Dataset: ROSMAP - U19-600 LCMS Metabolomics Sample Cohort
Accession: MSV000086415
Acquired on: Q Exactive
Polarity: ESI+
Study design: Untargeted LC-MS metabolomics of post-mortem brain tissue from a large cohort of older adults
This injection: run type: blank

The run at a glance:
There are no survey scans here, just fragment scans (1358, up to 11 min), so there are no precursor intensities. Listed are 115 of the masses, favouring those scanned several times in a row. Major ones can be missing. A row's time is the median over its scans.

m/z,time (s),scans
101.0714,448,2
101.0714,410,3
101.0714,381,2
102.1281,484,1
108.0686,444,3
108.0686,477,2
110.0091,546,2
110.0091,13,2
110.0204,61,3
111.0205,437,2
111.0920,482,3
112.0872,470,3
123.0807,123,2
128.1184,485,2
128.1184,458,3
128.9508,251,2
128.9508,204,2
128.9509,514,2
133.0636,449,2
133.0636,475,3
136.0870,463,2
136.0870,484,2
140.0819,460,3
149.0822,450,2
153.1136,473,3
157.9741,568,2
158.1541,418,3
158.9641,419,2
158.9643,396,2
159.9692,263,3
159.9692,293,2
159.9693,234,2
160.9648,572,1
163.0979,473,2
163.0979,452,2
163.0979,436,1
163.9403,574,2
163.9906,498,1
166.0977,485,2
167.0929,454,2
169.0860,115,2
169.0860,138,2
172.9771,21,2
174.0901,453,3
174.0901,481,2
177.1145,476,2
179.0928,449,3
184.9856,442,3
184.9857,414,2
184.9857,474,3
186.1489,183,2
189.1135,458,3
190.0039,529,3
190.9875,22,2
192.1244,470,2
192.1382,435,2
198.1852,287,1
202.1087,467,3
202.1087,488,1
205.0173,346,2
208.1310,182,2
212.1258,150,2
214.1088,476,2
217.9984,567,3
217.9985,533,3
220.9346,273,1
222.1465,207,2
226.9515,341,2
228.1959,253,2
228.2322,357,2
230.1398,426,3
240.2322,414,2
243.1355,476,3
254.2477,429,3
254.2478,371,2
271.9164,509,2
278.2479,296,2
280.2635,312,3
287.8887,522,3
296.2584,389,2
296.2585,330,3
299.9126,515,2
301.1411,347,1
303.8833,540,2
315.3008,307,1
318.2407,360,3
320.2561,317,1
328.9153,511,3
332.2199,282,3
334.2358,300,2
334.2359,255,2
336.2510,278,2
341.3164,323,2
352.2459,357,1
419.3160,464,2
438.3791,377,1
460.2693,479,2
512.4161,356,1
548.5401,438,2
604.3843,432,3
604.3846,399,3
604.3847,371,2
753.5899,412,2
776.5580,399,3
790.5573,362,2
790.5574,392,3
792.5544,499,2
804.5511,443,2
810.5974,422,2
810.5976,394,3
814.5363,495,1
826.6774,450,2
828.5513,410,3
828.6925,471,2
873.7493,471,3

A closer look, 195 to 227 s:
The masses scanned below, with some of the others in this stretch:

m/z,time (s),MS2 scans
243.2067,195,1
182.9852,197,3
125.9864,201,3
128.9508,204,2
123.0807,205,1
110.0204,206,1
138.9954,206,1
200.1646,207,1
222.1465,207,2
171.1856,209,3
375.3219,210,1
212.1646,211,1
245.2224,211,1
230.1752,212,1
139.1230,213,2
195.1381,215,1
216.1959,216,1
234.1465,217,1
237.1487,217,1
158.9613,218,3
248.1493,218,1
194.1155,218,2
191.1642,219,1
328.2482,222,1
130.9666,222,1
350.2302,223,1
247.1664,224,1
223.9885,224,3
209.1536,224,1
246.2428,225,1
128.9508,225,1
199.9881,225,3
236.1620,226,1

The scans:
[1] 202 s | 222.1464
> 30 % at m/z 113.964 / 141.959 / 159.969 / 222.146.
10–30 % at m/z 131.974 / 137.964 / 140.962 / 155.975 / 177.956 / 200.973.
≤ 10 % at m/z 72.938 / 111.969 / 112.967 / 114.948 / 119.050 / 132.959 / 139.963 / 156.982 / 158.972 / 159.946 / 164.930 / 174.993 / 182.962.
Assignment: The ion is C11H21NNaO2+. Another ion of the same compound would help confirm this. Much of the strong signal is not assigned to this ion.

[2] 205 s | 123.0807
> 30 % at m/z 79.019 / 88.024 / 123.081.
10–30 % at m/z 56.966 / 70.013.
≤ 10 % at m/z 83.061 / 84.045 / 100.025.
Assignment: C8H11O+; most likely C8H10O as [M+H]+. No structure assigned.

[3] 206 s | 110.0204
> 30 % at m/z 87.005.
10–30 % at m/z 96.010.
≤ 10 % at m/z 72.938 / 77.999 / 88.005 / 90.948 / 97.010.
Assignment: Reads as inorganic or metal-containing ion. A better scan would help confirm this.

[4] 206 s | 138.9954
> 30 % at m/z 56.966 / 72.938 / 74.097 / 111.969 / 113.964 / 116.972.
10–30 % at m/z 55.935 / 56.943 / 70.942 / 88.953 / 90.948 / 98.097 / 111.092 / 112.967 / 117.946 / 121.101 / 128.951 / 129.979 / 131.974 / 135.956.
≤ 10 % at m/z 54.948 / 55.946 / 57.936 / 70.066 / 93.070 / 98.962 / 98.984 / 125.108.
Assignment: Reads as inorganic or metal-containing ion.

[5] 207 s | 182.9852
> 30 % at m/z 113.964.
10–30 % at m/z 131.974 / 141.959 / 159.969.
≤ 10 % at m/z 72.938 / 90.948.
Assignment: Reads as inorganic or metal-containing ion.

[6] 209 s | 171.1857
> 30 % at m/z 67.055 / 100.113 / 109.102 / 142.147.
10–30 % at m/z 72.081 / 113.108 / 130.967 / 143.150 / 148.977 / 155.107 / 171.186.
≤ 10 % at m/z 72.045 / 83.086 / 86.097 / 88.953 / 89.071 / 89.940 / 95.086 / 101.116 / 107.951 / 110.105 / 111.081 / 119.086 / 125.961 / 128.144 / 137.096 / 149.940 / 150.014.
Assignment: C10H23N2+; most likely C10H22N2 as [M+H]+. No structure assigned.
Peak assignments: m/z 171.186 C10H23N2+ precursor | m/z 128.144 C8H18N+ | m/z 113.108 C6H13N2+ | m/z 100.113 C6H14N+ | m/z 86.097 C5H12N+ | m/z 83.086 C6H11+ | m/z 72.081 C4H10N+ | m/z 67.055 C5H7+

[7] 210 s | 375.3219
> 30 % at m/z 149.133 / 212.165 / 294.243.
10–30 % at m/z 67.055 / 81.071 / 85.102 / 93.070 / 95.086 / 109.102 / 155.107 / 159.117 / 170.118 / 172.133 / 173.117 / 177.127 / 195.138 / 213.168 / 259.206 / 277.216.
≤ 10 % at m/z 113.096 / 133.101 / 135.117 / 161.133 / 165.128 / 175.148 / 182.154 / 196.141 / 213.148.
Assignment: Formula candidates: C20H43N2O4+, score 0.37.

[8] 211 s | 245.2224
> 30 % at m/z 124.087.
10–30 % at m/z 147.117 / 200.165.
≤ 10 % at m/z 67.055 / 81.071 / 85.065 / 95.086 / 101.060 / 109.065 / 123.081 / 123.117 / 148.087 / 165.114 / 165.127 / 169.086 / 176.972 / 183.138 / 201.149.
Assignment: Losses from the precursor: C2H7N to 200.165.

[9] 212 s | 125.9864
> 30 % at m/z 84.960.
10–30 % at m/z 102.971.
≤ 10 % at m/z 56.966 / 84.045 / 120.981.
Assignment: Probably not a sample metabolite as such: calcium adduct ion, CaC3H4NO2+.

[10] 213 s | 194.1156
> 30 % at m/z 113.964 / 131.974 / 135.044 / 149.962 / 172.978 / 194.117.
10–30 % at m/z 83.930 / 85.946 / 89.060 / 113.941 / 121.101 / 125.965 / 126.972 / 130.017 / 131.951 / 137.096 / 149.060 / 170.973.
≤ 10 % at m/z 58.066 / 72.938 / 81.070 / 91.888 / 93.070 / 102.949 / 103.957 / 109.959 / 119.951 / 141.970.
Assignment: Reads as inorganic or metal-containing ion. A better scan would help confirm this.

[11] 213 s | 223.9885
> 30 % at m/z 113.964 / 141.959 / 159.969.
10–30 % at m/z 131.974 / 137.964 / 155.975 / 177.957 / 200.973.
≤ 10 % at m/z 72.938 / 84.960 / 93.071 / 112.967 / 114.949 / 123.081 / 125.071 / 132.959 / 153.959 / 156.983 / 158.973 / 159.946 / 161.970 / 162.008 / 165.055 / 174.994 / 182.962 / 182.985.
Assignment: Reads as inorganic or metal-containing ion.

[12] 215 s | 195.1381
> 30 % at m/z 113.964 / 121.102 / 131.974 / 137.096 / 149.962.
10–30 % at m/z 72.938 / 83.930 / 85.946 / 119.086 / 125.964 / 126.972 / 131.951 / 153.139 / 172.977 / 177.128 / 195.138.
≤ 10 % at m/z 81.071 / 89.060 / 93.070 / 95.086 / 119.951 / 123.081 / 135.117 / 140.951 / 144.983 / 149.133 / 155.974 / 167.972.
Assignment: C12H19O2+; most likely C12H18O2 as [M+H]+. No structure assigned. Much of the strong signal is not assigned to this ion.

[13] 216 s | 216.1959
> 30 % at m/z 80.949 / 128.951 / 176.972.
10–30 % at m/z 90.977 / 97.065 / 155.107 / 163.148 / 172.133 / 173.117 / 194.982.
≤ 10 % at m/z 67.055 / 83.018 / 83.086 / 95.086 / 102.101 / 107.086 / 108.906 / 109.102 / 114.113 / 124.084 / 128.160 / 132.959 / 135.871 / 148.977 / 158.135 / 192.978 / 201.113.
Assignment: C12H26NO2+; most likely C12H22O2 as [M+NH4]+. No structure assigned. Much of the strong signal is not assigned to this ion.

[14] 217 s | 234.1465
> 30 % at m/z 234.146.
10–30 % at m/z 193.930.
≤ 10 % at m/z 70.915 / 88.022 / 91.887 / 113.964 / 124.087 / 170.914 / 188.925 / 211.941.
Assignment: Reads as inorganic or metal-containing ion.

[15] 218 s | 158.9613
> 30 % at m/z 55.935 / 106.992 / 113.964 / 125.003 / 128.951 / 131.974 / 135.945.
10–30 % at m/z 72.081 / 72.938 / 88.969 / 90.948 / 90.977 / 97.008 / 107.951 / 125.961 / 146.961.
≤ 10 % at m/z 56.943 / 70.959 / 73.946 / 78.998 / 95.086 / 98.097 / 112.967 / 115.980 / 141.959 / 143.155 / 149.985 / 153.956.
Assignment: Reads as salt cluster ion.

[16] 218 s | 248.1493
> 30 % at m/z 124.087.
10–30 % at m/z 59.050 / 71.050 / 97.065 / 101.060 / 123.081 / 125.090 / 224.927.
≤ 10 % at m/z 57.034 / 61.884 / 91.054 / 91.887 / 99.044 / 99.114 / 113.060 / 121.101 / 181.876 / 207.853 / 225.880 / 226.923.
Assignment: Best ion formula, uncertain: C12H26NS2+. This spectrum alone may not be enough to confirm it. Much of the strong signal is not assigned to this ion.

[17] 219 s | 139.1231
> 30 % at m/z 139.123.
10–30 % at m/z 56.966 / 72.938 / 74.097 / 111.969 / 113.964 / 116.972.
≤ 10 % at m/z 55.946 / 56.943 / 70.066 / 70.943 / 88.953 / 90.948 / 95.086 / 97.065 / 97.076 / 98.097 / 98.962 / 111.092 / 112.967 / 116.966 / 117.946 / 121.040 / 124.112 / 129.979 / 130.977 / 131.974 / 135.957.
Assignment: The ion is C8H15N2+. A better scan would help confirm this.

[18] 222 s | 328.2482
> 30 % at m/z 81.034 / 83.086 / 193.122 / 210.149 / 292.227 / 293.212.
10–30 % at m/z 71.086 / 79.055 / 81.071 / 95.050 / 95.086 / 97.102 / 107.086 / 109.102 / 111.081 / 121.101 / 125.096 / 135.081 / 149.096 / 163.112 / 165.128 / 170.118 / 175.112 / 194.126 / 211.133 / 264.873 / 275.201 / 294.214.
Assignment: Best ion formula, uncertain: C18H34NO4+.
Peak assignments: m/z 293.212 C18H29O3+ | m/z 292.227 C18H30NO2+ | m/z 275.201 C18H27O2+ | m/z 211.133 C12H19O3+ | m/z 210.149 C12H20NO2+ | m/z 175.112 C12H15O+ | m/z 170.118 C9H16NO2+ | m/z 165.128 C11H17O+ | m/z 163.112 C11H15O+ | m/z 149.096 C10H13O+ | m/z 135.081 C9H11O+ | m/z 125.096 C8H13O+ | m/z 121.101 C9H13+ | m/z 111.081 C7H11O+ | m/z 109.102 C8H13+ | m/z 107.086 C8H11+ | m/z 97.102 C7H13+ | m/z 95.086 C7H11+ | m/z 95.050 C6H7O+ | m/z 83.086 C6H11+ | m/z 81.071 C6H9+ | m/z 81.034 C5H5O+ | m/z 79.055 C6H7+ | m/z 71.086 C5H11+

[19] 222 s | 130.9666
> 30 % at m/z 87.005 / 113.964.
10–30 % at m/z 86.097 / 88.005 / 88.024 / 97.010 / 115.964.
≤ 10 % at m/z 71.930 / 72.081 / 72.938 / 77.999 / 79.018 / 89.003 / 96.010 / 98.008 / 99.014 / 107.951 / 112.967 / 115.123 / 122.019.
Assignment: Probably not a sample metabolite as such: iron adduct ion, FeC2H5NO2+. A better scan would help confirm this.

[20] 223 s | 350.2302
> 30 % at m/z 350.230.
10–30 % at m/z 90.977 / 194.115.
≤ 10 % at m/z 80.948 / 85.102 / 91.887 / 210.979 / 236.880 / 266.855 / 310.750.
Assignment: The ion is C18H33NNaO4+. A better scan would help confirm this.

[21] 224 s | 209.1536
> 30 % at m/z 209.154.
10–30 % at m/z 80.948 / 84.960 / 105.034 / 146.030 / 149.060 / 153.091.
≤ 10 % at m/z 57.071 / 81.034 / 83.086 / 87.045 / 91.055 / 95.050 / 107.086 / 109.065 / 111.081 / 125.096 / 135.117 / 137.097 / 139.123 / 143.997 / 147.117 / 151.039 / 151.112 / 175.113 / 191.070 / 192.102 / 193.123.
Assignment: The ion is C13H21O2+. A better scan would help confirm this.

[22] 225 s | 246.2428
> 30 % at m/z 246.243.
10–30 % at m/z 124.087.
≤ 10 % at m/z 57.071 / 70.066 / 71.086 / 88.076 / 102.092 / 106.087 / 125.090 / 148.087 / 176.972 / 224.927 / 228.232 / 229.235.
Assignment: The ion is C14H32NO2+.

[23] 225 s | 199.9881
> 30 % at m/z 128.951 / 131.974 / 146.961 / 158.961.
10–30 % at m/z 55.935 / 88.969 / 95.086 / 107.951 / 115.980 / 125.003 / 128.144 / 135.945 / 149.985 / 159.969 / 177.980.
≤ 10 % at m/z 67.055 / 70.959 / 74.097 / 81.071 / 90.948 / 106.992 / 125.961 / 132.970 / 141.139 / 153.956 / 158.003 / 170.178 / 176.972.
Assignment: Reads as inorganic or metal-containing ion.

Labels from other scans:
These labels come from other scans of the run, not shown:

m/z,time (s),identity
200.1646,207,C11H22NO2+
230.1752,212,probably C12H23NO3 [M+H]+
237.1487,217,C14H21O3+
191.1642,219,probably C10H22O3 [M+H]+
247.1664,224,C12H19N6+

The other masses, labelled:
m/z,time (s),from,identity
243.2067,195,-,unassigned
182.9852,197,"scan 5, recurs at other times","probably an inorganic or metal-containing ion (perhaps background, or a peak's tail)"
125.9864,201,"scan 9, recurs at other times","probably a calcium adduct ion (perhaps background, or a peak's tail)"
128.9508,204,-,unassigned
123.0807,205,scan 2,probably C8H10O [M+H]+
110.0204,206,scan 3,probably an inorganic or metal-containing ion
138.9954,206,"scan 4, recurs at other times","probably an inorganic or metal-containing ion (perhaps background, or a peak's tail)"
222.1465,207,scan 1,probably C11H21NNaO2+ (the spectrum may be mixed)
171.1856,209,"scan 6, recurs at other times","probably C10H22N2 [M+H]+ (perhaps background, or a peak's tail)"
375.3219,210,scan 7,unassigned
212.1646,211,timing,probably [M+NH4]+ of the molecule that gives 195.1381 (C12H18O2)
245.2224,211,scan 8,unassigned
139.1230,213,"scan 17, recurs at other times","probably C8H15N2+ (perhaps background, or a peak's tail)"
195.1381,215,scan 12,probably C12H18O2 [M+H]+ (the spectrum may be mixed)
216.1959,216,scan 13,probably C12H22O2 [M+NH4]+ (the spectrum may be mixed)
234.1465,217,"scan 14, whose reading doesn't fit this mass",unassigned
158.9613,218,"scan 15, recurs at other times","probably a salt cluster ion (perhaps background, or a peak's tail)"
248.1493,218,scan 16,tentatively C12H26NS2+ (the spectrum may be mixed)
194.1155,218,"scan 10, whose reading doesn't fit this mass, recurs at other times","unassigned (perhaps background, or a peak's tail)"
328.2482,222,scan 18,tentatively C18H34NO4+
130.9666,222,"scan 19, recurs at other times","probably an iron adduct ion (perhaps background, or a peak's tail)"
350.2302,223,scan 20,probably C18H33NNaO4+
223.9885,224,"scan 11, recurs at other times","probably an inorganic or metal-containing ion (perhaps background, or a peak's tail)"
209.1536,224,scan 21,probably C13H21O2+
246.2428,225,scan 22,probably C14H32NO2+
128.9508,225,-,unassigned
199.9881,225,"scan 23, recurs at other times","probably an inorganic or metal-containing ion (perhaps background, or a peak's tail)"
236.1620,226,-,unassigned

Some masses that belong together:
- At 215 s, 2 masses probably come from one molecule, C12H18O2: 195.1381 [M+H]+ and 212.1646 [M+NH4]+.